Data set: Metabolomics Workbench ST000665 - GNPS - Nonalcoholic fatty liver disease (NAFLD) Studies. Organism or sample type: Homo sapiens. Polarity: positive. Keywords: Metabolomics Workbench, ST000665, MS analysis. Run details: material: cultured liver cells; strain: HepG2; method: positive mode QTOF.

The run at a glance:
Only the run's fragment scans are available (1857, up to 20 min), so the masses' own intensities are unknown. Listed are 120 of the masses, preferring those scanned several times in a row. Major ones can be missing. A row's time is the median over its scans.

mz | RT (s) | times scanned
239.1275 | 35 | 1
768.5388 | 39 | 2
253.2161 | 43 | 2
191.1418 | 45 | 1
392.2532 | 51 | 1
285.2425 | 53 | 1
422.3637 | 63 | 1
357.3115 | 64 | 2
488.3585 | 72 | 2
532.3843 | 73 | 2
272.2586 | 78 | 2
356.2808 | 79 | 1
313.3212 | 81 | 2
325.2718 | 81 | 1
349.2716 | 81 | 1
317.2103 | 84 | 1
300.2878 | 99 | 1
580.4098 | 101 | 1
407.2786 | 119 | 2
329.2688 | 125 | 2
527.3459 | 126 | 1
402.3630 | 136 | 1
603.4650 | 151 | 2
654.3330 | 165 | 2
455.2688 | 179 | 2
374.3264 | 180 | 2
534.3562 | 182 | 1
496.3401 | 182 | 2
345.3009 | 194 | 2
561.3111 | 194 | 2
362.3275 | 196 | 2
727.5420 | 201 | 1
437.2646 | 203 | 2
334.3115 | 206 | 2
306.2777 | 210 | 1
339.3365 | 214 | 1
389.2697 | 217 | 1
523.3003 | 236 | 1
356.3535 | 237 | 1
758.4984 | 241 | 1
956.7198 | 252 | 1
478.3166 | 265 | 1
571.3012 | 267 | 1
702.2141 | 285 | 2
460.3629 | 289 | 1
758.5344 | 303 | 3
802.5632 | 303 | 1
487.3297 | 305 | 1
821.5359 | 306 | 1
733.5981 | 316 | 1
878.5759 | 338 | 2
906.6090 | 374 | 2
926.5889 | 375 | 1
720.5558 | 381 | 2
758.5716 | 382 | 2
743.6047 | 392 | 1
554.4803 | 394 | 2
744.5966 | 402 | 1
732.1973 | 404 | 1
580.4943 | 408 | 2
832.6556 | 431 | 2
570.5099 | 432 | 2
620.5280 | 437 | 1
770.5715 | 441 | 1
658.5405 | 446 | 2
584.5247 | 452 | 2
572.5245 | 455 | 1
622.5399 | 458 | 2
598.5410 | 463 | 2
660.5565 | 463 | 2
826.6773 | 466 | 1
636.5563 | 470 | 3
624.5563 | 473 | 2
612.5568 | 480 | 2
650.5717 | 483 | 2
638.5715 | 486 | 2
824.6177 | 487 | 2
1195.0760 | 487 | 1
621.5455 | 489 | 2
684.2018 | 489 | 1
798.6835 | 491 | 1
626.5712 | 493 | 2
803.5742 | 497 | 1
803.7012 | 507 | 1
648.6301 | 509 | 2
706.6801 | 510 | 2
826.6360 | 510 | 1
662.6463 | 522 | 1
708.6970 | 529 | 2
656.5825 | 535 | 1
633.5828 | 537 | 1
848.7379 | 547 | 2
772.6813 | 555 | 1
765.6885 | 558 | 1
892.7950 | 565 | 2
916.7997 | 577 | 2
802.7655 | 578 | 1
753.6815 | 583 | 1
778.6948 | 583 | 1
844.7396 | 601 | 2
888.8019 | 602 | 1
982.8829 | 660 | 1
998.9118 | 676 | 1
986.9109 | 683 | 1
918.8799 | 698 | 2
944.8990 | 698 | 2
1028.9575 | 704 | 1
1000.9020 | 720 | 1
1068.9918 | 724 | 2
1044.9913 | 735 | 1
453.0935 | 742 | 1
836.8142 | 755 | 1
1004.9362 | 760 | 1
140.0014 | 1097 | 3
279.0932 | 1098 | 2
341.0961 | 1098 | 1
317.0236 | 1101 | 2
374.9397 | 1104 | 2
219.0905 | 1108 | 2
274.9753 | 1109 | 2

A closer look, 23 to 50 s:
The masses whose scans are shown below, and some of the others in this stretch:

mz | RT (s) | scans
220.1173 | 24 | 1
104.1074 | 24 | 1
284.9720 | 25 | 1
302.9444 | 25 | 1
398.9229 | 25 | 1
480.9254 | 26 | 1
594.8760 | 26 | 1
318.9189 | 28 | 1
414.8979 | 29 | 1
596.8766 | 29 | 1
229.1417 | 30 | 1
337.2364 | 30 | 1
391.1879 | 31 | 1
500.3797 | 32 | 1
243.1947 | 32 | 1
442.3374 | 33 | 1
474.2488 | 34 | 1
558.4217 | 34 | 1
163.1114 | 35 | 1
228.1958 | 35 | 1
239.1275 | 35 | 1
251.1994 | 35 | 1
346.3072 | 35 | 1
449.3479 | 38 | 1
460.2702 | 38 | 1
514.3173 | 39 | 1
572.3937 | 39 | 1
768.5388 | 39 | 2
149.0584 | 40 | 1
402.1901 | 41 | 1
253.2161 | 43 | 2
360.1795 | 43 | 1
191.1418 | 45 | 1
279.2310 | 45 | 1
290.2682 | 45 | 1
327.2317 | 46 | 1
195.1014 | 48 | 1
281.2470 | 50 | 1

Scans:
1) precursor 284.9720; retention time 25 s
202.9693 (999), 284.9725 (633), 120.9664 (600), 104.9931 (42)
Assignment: Likely inorganic or metal-containing ion.

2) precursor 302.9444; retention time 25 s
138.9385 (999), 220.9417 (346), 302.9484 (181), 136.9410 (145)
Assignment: Likely inorganic or metal-containing ion.

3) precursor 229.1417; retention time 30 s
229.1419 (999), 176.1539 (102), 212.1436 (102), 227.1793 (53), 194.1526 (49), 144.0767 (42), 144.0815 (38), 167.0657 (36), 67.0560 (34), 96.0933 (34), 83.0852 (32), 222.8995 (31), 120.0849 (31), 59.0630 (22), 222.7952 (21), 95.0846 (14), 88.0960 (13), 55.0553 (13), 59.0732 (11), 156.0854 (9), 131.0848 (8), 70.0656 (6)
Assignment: Best ion formula, uncertain: C10H22NaO4+. This ion alone may not settle the call.

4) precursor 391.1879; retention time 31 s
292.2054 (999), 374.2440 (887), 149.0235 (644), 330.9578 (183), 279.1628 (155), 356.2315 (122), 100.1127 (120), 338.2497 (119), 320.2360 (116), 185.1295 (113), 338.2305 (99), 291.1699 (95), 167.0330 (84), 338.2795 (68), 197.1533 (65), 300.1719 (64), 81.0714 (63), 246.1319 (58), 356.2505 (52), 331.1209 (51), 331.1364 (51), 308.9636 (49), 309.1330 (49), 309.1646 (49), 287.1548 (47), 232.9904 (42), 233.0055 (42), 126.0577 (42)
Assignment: Small ions: 100.1127 C6H14N+, 81.0714 C6H9+.

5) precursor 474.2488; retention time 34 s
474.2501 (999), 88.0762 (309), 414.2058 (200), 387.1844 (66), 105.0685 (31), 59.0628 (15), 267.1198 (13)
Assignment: Small ions: 88.0762 C4H10NO+. Candidate ion formulas, none certain: C24H37NNaO7+ 0.10.

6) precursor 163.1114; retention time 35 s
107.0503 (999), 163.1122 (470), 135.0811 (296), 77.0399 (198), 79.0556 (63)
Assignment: The ion is C11H15O+.
Peaks: 77.0399: C6H5+ | 79.0556: C6H7+ | 107.0503: C7H7O+ | 135.0811: C9H11O+ | 163.1122: C11H15O+ precursor

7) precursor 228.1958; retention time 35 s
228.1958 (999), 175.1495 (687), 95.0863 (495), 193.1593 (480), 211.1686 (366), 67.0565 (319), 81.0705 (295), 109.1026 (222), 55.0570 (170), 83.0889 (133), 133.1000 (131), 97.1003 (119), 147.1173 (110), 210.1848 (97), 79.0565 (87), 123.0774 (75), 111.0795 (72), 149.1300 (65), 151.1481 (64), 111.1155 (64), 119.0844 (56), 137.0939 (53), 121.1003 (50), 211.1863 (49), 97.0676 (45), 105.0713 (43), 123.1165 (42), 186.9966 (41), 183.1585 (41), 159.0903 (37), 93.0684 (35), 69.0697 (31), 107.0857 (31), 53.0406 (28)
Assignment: The ion is C13H26NO2+. Class: Fatty Acyls.
Peaks: 69.0697: C5H9+ | 81.0705: C6H9+ | 95.0863: C7H11+ | 97.1003: C7H13+ | 105.0713: C8H9+ | 107.0857: C8H11+ | 109.1026: C8H13+ | 111.0795: C7H11O+ | 121.1003: C9H13+ | 123.1165: C9H15+ | 147.1173: C11H15+ | 151.1481: C11H19+ | 175.1495: C13H19+ | 193.1593: C13H21O+ | 210.1848: C13H24NO+ | 211.1686: C13H23O2+ | 228.1958: C13H26NO2+ precursor

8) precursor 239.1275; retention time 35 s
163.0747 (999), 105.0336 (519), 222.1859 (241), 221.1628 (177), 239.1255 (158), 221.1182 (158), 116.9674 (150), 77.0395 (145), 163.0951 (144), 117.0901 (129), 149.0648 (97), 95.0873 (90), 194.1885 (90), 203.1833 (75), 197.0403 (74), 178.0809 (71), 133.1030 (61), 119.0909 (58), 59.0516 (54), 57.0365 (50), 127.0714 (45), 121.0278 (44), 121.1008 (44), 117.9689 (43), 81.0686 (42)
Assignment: C13H19O4+; most likely C13H18O4 as [M+H]+. No structure assigned. Class: Benzene and substituted derivatives.
Peaks: 77.0395: C6H5+ | 105.0336: C7H5O+ | 117.0901: C6H13O2+ | 121.0278: C7H5O2+ | 121.1008: C9H13+ | 163.0747: C10H11O2+ | 221.1182: C13H17O3+
Chance of each structure for C13H18O4 [M+H]+: 1-(2-hydroxypropoxy)propan-2-yl benzoate, CC(O)COCC(C)OC(=O)c1ccccc1: 0.39 | 1-(1-hydroxypropan-2-yloxy)propan-2-yl benzoate, CC(CO)OCC(C)OC(=O)c1ccccc1: 0.12 | 2-(2-hydroxypropoxy)propyl benzoate, CC(O)COC(C)COC(=O)c1ccccc1: 0.03 | other: 0.46

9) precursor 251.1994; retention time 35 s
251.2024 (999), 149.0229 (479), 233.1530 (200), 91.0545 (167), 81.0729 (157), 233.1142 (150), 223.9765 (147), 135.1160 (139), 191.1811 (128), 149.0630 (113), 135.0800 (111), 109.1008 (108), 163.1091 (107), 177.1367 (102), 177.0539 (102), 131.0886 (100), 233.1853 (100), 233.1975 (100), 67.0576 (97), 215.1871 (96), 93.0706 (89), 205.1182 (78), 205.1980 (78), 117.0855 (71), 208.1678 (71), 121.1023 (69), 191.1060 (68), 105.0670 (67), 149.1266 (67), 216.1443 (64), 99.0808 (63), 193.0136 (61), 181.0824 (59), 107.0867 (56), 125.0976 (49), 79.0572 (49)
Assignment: Best ion formula, uncertain: C16H27O2+. This scan alone may not settle the call.

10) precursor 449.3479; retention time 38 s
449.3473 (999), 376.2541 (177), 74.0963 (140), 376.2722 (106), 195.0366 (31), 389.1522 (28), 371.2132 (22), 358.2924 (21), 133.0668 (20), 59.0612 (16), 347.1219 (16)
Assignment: Small ions: 74.0963 C4H12N+, 59.0612 C2H7N2+.

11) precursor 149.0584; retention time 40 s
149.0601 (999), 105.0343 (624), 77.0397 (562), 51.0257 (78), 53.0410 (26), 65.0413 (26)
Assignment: The ion is C9H9O2+.
Peaks: 77.0397: C6H5+ | 105.0343: C7H5O+ | 149.0601: C9H9O2+ precursor
Chance of each structure: 2-Hydroxyethyl benzoate, O=C(OCCO)c1ccccc1 as [M+H-H2O]+: 0.39 | 2-phenyl-1,3-dioxolan-2-ol, OC1(c2ccccc2)OCCO1 as [M+H-H2O]+: 0.06 | Vinyl benzoate, C=COC(=O)c1ccccc1 as [M+H]+: 0.06 | Cinnamic acid, O=C(O)C=Cc1ccccc1 as [M+H]+: 0.04 | other: 0.45

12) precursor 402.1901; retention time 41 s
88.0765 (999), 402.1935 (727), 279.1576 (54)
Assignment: Small ions: 88.0765 C4H10NO+. Candidate ion formulas, none certain: C22H28NO6+ 0.27.

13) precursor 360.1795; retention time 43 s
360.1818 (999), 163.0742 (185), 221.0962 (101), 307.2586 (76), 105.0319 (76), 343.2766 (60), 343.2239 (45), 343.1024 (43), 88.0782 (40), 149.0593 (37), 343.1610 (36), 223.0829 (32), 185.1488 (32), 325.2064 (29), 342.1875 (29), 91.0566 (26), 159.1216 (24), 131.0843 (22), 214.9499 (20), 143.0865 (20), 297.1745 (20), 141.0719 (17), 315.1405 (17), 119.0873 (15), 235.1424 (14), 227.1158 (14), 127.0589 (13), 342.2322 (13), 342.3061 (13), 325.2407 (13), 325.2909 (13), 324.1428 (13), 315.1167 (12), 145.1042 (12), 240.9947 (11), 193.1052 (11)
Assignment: Best ion formula, uncertain: C20H26NO5+. This scan alone may not settle the call.

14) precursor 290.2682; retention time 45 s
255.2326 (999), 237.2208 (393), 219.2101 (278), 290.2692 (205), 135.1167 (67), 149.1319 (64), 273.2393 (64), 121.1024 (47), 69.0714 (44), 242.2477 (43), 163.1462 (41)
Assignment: C16H36NO3+; most likely C16H32O3 as [M+NH4]+. No structure assigned.
Peaks: 121.1024: C9H13+ | 135.1167: C10H15+ | 149.1319: C11H17+ | 219.2101: C16H27+ | 237.2208: C16H29O+ | 242.2477: C15H32NO+ | 255.2326: C16H31O2+ | 290.2692: C16H36NO3+ precursor
Chance of each structure for C16H32O3 [M+NH4]+: 16-hydroxypalmitic acid, O=C(O)CCCCCCCCCCCCCCCO: 0.15 | Hexadecanoic acid, 8-hydroxy-, (S)-, CCCCCCCCC(O)CCCCCCC(=O)O: 0.03 | other: 0.82

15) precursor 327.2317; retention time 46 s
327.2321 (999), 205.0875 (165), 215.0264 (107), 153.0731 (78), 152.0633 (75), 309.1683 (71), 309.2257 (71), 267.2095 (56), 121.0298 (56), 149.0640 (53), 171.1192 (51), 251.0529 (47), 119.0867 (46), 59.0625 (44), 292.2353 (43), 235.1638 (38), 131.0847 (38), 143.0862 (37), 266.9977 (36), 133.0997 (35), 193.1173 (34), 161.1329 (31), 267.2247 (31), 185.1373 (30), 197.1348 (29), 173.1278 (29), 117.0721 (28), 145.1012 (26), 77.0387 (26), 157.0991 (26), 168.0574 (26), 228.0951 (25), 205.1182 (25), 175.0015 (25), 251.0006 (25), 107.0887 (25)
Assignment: Best ion formula, uncertain: C22H31O2+.

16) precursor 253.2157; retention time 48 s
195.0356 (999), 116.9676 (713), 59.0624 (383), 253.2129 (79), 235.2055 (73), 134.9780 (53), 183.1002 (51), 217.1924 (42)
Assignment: The ion is C16H29O2+. This ion alone may not settle the call. Some main peaks are unassigned, so the spectrum may be mixed.

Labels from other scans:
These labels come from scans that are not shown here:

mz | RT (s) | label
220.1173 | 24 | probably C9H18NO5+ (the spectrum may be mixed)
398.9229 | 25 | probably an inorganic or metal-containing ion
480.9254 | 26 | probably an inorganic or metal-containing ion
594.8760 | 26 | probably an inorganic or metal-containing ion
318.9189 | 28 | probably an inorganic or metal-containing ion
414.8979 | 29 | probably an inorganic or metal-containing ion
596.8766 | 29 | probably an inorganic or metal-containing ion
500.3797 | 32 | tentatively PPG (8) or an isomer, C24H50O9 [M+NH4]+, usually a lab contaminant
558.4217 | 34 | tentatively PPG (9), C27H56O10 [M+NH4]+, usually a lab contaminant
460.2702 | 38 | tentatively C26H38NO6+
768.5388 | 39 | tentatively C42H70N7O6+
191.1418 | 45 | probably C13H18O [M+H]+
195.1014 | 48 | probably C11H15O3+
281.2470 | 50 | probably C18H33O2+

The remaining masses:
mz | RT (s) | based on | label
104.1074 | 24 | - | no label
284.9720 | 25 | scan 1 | probably an inorganic or metal-containing ion
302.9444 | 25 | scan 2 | probably an inorganic or metal-containing ion
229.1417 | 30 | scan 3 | tentatively C10H22NaO4+
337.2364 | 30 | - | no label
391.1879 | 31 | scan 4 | no label
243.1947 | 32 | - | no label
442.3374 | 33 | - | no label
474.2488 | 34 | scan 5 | no label
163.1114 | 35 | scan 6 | C11H15O+
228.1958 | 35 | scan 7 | C13H26NO2+
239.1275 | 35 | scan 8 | probably C13H18O4 [M+H]+
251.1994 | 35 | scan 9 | tentatively C16H27O2+
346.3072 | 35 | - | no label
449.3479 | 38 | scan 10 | no label
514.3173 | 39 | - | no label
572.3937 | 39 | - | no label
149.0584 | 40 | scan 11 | C9H9O2+
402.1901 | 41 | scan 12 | no label
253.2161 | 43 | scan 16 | probably C16H29O2+ (the spectrum may be mixed)
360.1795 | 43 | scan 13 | tentatively C20H26NO5+
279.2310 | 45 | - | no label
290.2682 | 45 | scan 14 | probably C16H32O3 [M+NH4]+
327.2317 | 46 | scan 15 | tentatively C22H31O2+